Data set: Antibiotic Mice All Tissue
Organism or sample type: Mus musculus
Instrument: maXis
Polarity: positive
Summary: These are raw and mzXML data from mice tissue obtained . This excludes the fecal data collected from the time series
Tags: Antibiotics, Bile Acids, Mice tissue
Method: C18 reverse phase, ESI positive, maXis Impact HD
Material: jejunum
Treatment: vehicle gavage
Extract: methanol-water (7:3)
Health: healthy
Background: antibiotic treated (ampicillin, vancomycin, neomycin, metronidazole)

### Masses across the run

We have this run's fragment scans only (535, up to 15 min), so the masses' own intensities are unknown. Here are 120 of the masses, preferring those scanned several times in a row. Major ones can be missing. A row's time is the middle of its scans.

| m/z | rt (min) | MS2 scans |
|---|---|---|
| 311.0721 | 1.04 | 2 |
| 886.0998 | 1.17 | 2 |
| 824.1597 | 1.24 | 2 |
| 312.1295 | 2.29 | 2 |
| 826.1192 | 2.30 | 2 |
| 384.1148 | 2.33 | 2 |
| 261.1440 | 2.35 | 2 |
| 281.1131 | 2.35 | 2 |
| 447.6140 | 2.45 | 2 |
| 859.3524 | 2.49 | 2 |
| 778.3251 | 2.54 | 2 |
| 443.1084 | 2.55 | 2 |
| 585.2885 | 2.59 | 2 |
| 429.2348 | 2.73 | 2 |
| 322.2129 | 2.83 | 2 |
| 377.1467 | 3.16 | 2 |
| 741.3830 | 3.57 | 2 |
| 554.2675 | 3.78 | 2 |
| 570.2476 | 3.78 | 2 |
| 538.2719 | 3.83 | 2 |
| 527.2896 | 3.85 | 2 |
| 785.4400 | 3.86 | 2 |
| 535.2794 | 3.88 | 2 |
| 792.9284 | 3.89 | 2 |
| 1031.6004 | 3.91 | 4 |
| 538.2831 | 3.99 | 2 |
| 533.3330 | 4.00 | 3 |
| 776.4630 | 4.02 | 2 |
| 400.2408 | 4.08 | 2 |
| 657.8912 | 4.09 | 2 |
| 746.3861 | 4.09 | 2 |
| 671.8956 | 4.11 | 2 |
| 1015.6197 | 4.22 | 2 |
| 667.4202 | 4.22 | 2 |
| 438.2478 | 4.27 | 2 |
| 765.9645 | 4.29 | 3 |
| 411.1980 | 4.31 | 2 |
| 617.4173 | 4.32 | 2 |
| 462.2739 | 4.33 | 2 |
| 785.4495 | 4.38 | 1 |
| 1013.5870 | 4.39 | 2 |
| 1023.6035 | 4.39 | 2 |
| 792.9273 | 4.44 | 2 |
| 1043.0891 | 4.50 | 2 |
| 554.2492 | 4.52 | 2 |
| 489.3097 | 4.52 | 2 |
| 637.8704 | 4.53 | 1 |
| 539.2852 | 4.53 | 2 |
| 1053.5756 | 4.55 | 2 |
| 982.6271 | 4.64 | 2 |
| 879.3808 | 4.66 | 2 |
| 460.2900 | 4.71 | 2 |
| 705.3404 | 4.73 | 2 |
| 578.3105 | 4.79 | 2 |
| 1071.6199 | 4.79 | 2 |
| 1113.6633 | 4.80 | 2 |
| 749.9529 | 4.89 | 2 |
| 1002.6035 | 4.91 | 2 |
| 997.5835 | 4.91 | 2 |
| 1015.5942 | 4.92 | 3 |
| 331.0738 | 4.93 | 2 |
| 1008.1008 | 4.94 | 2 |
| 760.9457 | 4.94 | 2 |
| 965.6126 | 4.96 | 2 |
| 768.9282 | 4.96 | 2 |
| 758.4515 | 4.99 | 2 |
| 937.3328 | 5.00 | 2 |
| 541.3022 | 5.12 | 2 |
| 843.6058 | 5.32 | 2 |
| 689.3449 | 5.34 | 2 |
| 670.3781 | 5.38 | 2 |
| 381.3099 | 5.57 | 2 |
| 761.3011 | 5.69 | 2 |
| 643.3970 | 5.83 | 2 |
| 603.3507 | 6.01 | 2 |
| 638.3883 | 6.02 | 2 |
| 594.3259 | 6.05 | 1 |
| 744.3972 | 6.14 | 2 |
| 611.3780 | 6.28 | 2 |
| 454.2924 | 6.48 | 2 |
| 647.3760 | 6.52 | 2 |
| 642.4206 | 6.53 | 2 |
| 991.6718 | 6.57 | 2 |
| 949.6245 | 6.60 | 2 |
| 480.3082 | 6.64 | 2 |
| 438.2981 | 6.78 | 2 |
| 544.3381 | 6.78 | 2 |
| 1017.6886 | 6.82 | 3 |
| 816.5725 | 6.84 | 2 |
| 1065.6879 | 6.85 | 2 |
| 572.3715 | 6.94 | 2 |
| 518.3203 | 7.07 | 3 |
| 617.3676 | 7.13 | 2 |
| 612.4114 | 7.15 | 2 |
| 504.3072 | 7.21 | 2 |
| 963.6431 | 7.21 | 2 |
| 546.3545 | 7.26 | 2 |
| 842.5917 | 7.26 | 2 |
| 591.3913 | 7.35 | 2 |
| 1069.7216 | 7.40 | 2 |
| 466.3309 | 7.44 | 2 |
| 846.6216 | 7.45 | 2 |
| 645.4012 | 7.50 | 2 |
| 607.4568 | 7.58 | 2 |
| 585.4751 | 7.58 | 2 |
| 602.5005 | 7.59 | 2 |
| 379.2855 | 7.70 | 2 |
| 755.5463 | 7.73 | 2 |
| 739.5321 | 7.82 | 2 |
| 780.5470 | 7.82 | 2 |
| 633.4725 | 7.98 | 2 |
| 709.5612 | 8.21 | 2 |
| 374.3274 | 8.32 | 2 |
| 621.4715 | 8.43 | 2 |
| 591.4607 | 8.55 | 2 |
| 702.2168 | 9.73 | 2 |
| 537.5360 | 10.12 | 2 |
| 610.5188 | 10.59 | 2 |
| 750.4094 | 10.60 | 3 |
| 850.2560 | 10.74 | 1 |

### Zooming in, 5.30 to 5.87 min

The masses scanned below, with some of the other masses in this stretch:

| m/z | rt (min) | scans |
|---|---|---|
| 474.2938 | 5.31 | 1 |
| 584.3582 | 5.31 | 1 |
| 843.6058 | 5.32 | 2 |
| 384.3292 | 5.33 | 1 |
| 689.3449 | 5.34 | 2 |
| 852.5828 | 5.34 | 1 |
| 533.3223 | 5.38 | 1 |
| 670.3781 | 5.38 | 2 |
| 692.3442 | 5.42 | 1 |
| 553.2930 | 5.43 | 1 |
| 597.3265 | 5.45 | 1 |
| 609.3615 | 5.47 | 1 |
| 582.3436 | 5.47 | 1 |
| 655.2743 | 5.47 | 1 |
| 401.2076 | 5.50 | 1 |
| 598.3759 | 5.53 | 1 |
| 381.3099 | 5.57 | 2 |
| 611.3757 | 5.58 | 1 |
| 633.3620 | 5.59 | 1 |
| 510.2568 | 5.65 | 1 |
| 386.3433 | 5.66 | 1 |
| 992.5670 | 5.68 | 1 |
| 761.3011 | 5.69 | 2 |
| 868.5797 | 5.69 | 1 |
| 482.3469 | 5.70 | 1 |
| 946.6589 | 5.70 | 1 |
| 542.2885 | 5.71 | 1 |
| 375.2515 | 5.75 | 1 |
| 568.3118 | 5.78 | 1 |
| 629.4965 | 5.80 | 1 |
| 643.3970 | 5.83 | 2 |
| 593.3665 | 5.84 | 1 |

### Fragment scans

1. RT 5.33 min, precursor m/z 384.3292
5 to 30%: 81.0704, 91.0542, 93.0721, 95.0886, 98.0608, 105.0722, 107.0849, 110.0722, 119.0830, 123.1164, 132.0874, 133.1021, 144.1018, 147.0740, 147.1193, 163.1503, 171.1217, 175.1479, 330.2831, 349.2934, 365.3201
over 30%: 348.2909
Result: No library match. No confident formula. Low-mass fragments fit 163.1503 C12H19+, 133.1021 C10H13+, 81.0704 C6H9+.

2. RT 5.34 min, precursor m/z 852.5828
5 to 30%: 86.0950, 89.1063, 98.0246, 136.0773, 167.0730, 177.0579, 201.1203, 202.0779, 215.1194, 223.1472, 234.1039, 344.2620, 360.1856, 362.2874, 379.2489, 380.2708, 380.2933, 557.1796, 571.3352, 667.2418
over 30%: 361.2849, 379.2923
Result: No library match. No confident formula. Low-mass fragments fit 98.0246 C4H4NO2+, 89.1063 C4H13N2+, 86.0950 C5H12N+.

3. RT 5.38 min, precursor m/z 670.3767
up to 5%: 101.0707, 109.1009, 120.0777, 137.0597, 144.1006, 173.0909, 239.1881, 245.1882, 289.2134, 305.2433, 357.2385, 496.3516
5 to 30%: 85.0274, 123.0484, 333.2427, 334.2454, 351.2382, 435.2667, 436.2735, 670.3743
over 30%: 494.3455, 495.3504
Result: Likely formula C34H55NO12 ([M+H]+, ion C34H56NO12+).
Annotated peaks: 85.0274 C4H5O2+; 144.1006 C7H14NO2+; 333.2427 C21H33O3+; 351.2382 C17H35O7+; 436.2735 C24H38NO6+; 494.3455 C28H48NO6+ (loss of C6H8O6); 670.3743 C34H56NO12+ (precursor)
Candidates for C34H55NO12 [M+H]+, with the chance of each: C[N+](C)(C)CC(CC(=O)[O-])OC(=O)CCCCCCCCCCCCCCc1cc(O)cc(OC2OC(C(=O)O)C(O)C(O)C2O)c1 (in silico) (0.22); not listed (0.78)

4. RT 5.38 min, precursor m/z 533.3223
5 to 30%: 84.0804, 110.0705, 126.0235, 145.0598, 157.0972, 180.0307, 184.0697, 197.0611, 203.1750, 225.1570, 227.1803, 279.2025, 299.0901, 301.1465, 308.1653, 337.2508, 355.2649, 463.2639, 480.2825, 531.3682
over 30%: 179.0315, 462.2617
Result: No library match. No confident formula. Low-mass fragments fit 145.0598 C5H9N2O3+, 84.0804 C5H10N+.

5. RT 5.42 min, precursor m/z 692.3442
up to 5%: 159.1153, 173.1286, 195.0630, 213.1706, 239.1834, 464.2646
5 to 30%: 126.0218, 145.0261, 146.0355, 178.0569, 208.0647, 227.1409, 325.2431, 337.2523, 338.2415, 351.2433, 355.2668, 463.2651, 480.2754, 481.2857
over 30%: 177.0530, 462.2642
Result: Tentative composition C36H54NO10S+.
Annotated peaks: 126.0218 C2H8NO3S+; 177.0530 C10H9O3+; 208.0647 C7H14NO4S+; 239.1834 C15H27S+; 337.2523 C24H33O+

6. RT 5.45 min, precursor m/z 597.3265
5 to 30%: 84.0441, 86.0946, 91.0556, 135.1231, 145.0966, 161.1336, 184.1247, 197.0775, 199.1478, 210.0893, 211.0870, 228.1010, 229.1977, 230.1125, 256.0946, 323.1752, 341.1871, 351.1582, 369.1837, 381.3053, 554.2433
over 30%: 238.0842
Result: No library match. No confident formula.

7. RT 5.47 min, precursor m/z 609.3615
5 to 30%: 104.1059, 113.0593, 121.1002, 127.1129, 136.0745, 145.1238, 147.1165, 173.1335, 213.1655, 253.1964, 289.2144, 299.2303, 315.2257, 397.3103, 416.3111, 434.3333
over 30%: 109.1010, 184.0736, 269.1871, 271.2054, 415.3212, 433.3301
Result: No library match. No confident formula. Losses from the precursor: C6H8O6 to 433.3301. Low-mass fragments fit 104.1059 C5H14NO+.

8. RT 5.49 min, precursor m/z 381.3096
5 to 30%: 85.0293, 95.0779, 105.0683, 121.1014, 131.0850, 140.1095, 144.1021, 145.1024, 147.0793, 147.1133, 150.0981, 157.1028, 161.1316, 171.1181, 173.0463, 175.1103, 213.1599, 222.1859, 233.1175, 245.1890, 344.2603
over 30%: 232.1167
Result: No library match. No confident formula. Low-mass fragments fit 85.0293 C4H5O2+.

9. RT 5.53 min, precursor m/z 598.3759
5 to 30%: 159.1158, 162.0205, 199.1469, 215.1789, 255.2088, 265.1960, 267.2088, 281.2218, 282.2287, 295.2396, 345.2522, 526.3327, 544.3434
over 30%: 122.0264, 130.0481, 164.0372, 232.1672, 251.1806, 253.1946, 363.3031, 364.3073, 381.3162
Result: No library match. No confident formula. Losses from the precursor: 3 H2O to 544.3434.

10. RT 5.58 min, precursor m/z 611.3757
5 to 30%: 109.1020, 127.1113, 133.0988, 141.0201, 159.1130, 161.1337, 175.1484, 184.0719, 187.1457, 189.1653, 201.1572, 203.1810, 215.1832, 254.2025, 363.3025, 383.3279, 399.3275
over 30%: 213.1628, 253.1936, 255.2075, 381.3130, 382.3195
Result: Ion formula C33H55O10+; adduct and structure open. Class: Steroids and steroid derivatives.
Annotated peaks: 109.1020 C8H13+; 127.1113 C8H15O+; 141.0201 C6H5O4+; 161.1337 C12H17+; 175.1484 C13H19+; 189.1653 C14H21+; 203.1810 C15H23+; 213.1628 C16H21+; 253.1936 C19H25+; 381.3130 C27H41O+; 383.3279 C27H43O+; 399.3275 C27H43O2+

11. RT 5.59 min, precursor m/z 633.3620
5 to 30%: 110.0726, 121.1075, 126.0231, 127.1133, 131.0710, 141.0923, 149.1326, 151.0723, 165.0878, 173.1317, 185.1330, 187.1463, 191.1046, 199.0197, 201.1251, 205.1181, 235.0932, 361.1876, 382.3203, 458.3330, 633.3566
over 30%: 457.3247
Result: Ion formula C33H54NaO10+; adduct and structure open. This ion alone may not settle the call.
Annotated peaks: 127.1133 C8H15O+; 131.0710 C6H11O3+; 141.0923 C8H13O2+; 149.1326 C11H17+; 151.0723 C7H12NaO2+; 165.0878 C8H14NaO2+; 185.1330 C14H17+; 191.1046 C10H16NaO2+; 201.1251 C12H18NaO+; 205.1181 C11H18NaO2+; 235.0932 C11H16NaO4+; 457.3247 C27H46NaO4+ (loss of C6H8O6); 633.3566 C33H54NaO10+ (precursor)

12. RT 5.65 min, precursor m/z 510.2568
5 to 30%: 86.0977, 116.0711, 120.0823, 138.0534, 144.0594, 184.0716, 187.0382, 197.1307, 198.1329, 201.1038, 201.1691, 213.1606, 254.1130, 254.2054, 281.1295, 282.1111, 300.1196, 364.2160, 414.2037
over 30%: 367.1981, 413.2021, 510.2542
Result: Tentative composition C26H37N3NaO6+. This ion alone may not settle the call.
Annotated peaks: 86.0977 C5H12N+; 116.0711 C5H10NO2+; 120.0823 C8H10N+; 138.0534 C5H9NNaO2+; 201.1038 C12H13N2O+; 367.1981 C20H28N2NaO3+ (loss of C6H9NO3); 413.2021 C21H30N2NaO5+ (loss of C5H7NO); 510.2542 C26H37N3NaO6+ (precursor)

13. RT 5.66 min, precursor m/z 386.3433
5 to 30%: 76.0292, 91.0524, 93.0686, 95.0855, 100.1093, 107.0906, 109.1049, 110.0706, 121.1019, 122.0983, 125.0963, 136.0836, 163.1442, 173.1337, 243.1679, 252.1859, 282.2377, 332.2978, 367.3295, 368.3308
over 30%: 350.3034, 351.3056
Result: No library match. No confident formula. Losses from the precursor: H2O to 368.3308. Low-mass fragments fit 122.0983 C8H12N+, 121.1019 C9H13+.

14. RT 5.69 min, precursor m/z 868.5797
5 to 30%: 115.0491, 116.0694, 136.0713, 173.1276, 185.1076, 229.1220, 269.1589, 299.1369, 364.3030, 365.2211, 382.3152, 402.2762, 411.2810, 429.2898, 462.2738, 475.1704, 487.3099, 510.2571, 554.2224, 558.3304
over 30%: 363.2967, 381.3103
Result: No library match. No confident formula. Low-mass fragments fit 116.0694 C5H10NO2+, 115.0491 C4H7N2O2+.

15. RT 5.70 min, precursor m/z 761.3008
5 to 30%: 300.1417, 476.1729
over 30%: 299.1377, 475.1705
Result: [M+H]+ of C39H44N4O12; a weak lead is Bilirubin glucuronide, C=CC1=C(C)C(=Cc2[nH]c(Cc3[nH]c(C=C4NC(=O)C(C)=C4C=C)c(C)c3CCC(=O)O)c(CCC(=O)OC3OC(C(=O)O)C(O)C(O)C3O)c2C)NC1=O or something close to it. Class: Tetrapyrroles and derivatives.
Candidates for C39H44N4O12 [M+H]+, with the chance of each: Bilirubin glucuronide, C=CC1=C(C)C(=Cc2[nH]c(Cc3[nH]c(C=C4NC(=O)C(C)=C4C=C)c(C)c3CCC(=O)O)c(CCC(=O)OC3OC(C(=O)O)C(O)C(O)C3O)c2C)NC1=O (0.23); mono(glucosyluronic acid)bilirubin, C=CC1=C(C)C(=Cc2[nH]c(Cc3[nH]c(C=C4NC(=O)C(C)=C4C=C)c(C)c3CCC(=O)OC3OC(C(=O)O)C(O)C(O)C3O)c(CCC(=O)O)c2C)NC1=O (0.21); C=CC1=C(C)C(=Cc2[nH]c(Cc3[nH]c(C=C4NC(=O)C(C)=C4C=C)c(C)c3CCC(=O)O)c(CCC(=O)OC3C(O)C(O)OC(C(=O)O)C3O)c2C)NC1=O (0.03); C=CC1=C(C)C(=Cc2[nH]c(Cc3[nH]c(C=C4NC(=O)C(C)=C4C=C)c(C)c3CCC(=O)O)c(CCC(=O)OC3C(O)OC(C(=O)O)C(O)C3O)c2C)NC1=O (0.03); not listed (0.50)

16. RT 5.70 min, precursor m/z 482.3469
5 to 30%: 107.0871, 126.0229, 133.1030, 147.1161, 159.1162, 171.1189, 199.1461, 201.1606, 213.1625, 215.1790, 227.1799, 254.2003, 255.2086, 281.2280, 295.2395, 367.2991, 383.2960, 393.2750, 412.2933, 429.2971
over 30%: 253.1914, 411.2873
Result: Likely formula C27H44O6 ([M+NH4]+, ion C27H48NO6+). Class: Steroids and steroid derivatives.
Annotated peaks: 107.0871 C8H11+; 133.1030 C10H13+; 147.1161 C11H15+; 159.1162 C12H15+; 171.1189 C13H15+; 213.1625 C16H21+; 215.1790 C16H23+; 227.1799 C17H23+; 255.2086 C19H27+; 367.2991 C26H39O+; 383.2960 C26H39O2+; 411.2873 C27H39O3+; 429.2971 C27H41O4+ (loss of 2 H2O + NH3)

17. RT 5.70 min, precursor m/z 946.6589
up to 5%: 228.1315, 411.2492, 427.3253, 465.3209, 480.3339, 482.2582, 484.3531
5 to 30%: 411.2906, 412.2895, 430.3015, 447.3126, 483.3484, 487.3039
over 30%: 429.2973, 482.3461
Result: Appears at about the same time as scan 16, and together they fit one molecule, C27H44O6, as [M+NH4]+ there and [2M+NH4]+ here. That would make the ion C54H92NO12+.
Annotated peaks: 411.2906 C27H39O3+; 429.2973 C27H41O4+; 447.3126 C27H43O5+

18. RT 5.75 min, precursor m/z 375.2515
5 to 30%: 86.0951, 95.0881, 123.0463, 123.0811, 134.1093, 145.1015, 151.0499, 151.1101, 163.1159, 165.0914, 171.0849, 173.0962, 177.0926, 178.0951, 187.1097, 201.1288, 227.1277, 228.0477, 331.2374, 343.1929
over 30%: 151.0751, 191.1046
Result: Tentative composition C23H35O4+. This scan alone may not settle the call.
Annotated peaks: 123.0811 C8H11O+; 145.1015 C11H13+; 151.0751 C9H11O2+; 165.0914 C10H13O2+; 173.0962 C12H13O+; 177.0926 C11H13O2+ (loss of C12H22O2); 201.1288 C14H17O+ (loss of C9H18O3); 227.1277 C12H19O4+ (loss of C11H16)

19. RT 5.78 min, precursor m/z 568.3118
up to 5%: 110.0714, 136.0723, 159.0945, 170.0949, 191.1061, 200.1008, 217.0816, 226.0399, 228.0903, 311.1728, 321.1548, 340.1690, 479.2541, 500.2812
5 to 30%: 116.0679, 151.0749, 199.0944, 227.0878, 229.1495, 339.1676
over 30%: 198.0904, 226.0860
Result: Tentative composition C29H46NO10+. This scan alone may not settle the call.
Annotated peaks: 151.0749 C9H11O2+; 191.1061 C12H15O2+; 198.0904 C13H12NO+; 226.0860 C14H12NO2+; 311.1728 C13H27O8+; 339.1676 C14H27O9+

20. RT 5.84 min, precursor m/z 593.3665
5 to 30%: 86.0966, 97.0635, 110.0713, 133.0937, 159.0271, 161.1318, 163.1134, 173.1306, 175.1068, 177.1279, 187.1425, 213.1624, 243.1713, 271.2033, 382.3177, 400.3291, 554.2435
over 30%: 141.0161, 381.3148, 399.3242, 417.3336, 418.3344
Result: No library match. No confident formula. Losses from the precursor: C6H8O6 to 417.3336. Low-mass fragments fit 86.0966 C5H12N+.

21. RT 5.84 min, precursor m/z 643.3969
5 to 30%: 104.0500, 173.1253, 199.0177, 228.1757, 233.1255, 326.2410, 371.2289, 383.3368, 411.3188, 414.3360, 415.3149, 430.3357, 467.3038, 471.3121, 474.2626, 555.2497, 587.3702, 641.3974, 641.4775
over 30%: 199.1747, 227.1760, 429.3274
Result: Tentative composition C34H57O11+. What was isolated is the M+2 isotope of that ion.

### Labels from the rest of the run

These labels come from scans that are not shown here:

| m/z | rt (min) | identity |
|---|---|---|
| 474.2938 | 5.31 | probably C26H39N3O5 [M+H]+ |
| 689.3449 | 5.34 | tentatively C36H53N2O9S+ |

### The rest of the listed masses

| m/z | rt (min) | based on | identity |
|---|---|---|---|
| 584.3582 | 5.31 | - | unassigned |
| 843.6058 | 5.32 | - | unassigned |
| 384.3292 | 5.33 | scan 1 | unassigned |
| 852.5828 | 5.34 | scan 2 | unassigned |
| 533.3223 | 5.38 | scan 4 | unassigned |
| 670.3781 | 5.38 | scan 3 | probably C34H55NO12 [M+H]+ |
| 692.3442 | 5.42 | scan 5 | tentatively C36H54NO10S+ |
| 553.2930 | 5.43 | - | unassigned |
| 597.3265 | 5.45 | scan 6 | unassigned |
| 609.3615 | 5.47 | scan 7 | unassigned |
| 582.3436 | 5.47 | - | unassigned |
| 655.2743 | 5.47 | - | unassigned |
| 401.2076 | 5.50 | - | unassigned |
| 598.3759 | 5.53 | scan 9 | unassigned |
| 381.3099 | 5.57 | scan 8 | unassigned |
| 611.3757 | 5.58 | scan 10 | C33H55O10+ |
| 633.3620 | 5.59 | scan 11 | probably C33H54NaO10+ |
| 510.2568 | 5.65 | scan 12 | tentatively C26H37N3NaO6+ |
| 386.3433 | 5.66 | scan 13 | unassigned |
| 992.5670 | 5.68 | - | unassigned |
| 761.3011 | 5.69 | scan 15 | tentatively Bilirubin glucuronide or an isomer, C39H44N4O12 [M+H]+ |
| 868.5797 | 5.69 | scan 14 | unassigned |
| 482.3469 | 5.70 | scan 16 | probably C27H44O6 [M+NH4]+ |
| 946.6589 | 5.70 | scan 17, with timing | probably [2M+NH4]+ of the molecule that gives 482.3469 (C27H44O6) |
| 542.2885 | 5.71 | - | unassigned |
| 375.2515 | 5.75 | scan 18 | tentatively C23H35O4+ |
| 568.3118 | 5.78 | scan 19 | tentatively C29H46NO10+ |
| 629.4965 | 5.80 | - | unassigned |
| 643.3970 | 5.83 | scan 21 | perhaps an isotope peak of C34H57O11+ |
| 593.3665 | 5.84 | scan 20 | unassigned |

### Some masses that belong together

- At 5.70 min, 2 masses probably come from one molecule, C27H44O6: 482.3469 [M+NH4]+ and 946.6589 [2M+NH4]+.